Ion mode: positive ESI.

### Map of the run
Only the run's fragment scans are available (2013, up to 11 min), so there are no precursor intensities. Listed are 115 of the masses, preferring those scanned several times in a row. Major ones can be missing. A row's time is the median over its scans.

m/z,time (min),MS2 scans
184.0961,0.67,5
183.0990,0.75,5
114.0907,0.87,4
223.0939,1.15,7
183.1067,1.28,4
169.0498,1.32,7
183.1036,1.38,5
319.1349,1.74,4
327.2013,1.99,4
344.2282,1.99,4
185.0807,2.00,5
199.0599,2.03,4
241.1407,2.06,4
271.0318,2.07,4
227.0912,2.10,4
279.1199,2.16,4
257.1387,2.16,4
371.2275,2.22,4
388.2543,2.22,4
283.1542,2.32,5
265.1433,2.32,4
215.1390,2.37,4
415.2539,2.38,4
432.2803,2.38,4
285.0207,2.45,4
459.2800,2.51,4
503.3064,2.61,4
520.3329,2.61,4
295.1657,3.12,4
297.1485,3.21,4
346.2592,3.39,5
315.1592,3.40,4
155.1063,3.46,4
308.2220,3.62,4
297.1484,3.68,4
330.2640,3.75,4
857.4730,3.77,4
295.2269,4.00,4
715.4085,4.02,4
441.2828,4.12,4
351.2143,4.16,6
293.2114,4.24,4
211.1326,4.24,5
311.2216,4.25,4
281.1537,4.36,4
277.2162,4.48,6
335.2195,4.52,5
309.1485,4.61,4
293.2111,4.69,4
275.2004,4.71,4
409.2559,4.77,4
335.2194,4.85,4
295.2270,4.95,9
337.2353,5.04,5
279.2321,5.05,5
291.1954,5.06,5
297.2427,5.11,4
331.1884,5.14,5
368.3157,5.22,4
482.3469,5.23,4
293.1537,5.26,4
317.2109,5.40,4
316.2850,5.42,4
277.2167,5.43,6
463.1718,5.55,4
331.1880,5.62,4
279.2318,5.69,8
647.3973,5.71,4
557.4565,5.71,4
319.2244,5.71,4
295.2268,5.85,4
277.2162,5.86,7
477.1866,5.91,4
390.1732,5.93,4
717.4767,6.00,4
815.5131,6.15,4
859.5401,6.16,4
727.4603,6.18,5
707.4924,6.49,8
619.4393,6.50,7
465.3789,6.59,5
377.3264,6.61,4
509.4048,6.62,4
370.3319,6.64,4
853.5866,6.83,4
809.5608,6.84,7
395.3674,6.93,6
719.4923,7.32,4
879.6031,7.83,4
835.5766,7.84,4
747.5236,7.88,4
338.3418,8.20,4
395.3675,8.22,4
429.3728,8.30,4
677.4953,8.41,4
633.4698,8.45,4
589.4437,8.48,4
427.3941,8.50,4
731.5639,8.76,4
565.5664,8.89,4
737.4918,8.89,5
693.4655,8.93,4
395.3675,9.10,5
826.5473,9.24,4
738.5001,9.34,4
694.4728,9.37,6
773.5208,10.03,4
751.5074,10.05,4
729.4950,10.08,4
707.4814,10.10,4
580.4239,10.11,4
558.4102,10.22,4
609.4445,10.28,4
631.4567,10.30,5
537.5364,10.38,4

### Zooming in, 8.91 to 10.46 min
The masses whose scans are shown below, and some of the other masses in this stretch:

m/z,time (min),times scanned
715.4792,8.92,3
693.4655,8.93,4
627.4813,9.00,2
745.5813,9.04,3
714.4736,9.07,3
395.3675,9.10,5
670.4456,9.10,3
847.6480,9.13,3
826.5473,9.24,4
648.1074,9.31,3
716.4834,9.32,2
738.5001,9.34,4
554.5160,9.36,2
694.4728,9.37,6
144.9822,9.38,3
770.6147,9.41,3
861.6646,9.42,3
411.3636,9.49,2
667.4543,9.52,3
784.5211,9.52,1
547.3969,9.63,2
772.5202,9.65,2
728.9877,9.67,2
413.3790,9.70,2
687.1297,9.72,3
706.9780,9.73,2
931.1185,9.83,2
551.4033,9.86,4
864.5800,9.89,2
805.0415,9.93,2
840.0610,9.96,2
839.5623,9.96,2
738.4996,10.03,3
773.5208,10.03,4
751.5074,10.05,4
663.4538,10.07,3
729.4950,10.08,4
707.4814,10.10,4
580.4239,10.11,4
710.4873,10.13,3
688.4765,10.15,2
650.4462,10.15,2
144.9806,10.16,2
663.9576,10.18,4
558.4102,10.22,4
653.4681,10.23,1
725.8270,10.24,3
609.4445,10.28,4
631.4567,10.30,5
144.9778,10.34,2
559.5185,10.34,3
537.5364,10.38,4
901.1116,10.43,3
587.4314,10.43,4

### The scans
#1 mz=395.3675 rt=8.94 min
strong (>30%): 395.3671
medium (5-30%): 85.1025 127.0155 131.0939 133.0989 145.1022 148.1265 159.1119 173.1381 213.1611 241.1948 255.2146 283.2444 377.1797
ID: Ion formula probably C29H47+. This scan alone may not settle the call.

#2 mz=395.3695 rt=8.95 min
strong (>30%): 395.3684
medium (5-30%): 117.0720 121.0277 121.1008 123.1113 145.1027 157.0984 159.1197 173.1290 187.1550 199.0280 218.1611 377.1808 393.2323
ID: Low-mass fragments fit 121.1008 C9H13+. No formula scored well. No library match.

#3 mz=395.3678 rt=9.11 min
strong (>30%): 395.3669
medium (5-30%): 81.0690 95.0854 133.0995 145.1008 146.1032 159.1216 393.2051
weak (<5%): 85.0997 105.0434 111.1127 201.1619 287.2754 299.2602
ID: Composition C29H47+; not identified further. This scan alone may not settle the call.

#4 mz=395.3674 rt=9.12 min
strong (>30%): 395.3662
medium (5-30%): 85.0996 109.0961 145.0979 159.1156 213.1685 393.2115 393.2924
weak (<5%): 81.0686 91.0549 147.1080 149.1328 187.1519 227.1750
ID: Ion formula probably C29H47+.

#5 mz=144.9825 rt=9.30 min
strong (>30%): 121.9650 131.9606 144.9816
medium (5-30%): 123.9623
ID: Likely inorganic or metal-containing ion.

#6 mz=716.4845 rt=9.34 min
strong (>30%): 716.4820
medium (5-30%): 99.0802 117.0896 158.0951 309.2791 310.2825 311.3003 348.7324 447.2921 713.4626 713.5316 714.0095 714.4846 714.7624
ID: Ion formula probably C38H71NO9P+. This scan alone may not settle the call.

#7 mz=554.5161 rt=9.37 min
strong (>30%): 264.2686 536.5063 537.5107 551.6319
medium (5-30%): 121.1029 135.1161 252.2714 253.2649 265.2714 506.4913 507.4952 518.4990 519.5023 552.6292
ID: Composition C34H68NO4+; not identified further. This scan alone may not settle the call.

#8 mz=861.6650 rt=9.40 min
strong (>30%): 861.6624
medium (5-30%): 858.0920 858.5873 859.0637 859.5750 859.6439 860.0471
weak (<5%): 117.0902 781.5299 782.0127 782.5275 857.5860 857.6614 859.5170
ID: Ion formula probably C48H93O12+.

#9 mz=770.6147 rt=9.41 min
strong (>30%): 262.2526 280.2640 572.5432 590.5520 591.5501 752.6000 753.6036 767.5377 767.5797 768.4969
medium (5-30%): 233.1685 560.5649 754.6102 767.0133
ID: Composition C44H84NO9+; not identified further. This scan alone may not settle the call.

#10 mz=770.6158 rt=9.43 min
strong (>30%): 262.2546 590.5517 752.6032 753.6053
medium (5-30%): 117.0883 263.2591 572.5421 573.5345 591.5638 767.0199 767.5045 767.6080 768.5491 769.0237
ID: Ion formula probably C44H84NO9+.

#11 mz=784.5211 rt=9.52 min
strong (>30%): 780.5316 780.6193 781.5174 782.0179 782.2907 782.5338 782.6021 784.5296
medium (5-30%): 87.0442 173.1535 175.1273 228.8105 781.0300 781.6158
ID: Low-mass fragments fit 173.1535 C10H21O2+, 87.0442 C4H7O2+. No formula scored well. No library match.

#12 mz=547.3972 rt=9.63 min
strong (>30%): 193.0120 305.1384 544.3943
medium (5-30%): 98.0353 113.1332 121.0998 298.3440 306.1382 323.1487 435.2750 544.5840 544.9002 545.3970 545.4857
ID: Ion formula probably C33H55O6+.

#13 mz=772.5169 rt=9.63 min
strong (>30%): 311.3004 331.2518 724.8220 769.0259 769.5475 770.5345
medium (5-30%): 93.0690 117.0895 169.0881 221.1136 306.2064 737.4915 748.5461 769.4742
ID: Low-mass fragments fit 93.0690 C7H9+. No formula scored well. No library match.

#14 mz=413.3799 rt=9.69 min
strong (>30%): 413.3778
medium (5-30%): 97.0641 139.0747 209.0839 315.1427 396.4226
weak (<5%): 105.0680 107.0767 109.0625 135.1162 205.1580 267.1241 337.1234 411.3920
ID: Low-mass fragments fit 135.1162 C10H15+, 97.0641 C6H9O+. No formula scored well. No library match.

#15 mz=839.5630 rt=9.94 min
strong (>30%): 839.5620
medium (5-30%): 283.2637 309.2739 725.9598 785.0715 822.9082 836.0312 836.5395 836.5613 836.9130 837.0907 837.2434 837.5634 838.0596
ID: Ion formula probably C48H80NaO10+.

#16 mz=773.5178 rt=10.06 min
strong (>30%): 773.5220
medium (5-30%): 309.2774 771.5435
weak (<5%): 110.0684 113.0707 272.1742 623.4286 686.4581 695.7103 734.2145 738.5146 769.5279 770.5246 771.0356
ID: Low-mass fragments fit 113.0707 C5H9N2O+. No formula scored well. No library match.

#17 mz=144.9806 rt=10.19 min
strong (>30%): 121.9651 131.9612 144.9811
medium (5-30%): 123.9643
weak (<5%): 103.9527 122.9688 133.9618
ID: Likely inorganic or metal-containing ion.

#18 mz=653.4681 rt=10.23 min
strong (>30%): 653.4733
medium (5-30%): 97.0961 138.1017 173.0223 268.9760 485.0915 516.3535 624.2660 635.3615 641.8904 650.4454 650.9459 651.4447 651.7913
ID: Low-mass fragments fit 138.1017 C7H12N3+. No formula scored well. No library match.

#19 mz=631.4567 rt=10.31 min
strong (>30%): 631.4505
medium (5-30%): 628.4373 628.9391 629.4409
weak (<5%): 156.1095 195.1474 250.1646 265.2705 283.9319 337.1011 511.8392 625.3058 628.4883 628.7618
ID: Ion formula probably C38H63O7+.

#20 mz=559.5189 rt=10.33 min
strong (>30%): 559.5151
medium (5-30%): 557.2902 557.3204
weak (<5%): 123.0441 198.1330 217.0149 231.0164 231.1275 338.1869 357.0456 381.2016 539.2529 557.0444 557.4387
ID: Ion formula probably C34H68N2NaO2+. This ion alone may not settle the call.

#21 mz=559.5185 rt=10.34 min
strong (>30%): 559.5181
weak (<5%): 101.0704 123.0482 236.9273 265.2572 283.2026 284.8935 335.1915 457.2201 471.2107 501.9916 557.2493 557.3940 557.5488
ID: Ion formula probably C34H68N2NaO2+. This ion alone may not settle the call.

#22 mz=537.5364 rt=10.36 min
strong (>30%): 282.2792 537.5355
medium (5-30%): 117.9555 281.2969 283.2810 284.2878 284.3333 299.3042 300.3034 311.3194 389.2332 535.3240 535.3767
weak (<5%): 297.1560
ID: Ion formula probably C34H69N2O2+. This scan alone may not settle the call.

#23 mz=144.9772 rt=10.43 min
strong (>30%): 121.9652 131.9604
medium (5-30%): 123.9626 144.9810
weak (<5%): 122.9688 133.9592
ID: Likely inorganic or metal-containing ion.

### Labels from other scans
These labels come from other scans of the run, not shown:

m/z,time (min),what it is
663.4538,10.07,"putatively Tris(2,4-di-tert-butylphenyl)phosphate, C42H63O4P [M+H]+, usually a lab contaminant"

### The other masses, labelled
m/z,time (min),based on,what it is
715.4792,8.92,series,"likely a PEG-type polymer or detergent, one of a series with steps of C2H4O"
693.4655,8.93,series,"likely a PEG-type polymer or detergent, one of a series with steps of C2H4O"
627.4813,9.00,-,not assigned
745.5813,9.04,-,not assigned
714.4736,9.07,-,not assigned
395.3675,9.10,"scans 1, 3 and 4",tentatively C29H47+
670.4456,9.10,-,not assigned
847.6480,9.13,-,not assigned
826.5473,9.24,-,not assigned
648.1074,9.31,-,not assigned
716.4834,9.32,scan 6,tentatively C38H71NO9P+
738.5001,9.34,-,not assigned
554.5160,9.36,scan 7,probably C34H68NO4+
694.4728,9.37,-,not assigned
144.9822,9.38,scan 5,probably an inorganic or metal-containing ion
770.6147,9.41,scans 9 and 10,probably C44H84NO9+
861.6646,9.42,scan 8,tentatively C48H93O12+
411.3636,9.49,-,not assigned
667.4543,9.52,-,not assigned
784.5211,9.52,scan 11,not assigned
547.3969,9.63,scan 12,tentatively C33H55O6+
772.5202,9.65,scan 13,not assigned
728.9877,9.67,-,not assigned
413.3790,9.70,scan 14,not assigned
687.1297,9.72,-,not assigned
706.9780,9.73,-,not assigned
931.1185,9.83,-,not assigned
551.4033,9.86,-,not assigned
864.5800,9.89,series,"likely a PEG-type polymer or detergent, one of a series with steps of C2H4O"
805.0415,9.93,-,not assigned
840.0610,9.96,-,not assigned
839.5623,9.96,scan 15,"tentatively C48H80NaO10+, in a PEG-type series, so probably a contaminant"
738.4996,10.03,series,"likely a PEG-type polymer or detergent, one of a series with steps of C2H4O"
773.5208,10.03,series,"likely a PEG-type polymer or detergent, one of a series with steps of C2H4O"
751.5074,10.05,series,"likely a PEG-type polymer or detergent, one of a series with steps of C2H4O"
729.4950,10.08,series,"likely a PEG-type polymer or detergent, one of a series with steps of C2H4O"
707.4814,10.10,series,"likely a PEG-type polymer or detergent, one of a series with steps of C2H4O"
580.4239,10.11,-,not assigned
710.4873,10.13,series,"likely a PEG-type polymer or detergent, one of a series with steps of C2H4O"
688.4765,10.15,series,"likely a PEG-type polymer or detergent, one of a series with steps of C2H4O"
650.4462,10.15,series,"likely a PEG-type polymer or detergent, one of a series with steps of C2H4O"
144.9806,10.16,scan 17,probably an inorganic or metal-containing ion
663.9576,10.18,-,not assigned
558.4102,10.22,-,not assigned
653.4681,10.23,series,"likely a PEG-type polymer or detergent, one of a series with steps of C2H4O"
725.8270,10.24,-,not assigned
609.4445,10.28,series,"likely a PEG-type polymer or detergent, one of a series with steps of C2H4O"
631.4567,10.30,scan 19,"tentatively C38H63O7+, in a PEG-type series, so probably a contaminant"
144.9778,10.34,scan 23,probably an inorganic or metal-containing ion
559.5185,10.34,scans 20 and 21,tentatively C34H68N2NaO2+
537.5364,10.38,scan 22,tentatively C34H69N2O2+
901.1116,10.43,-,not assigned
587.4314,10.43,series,"likely a PEG-type polymer or detergent, one of a series with steps of C2H4O"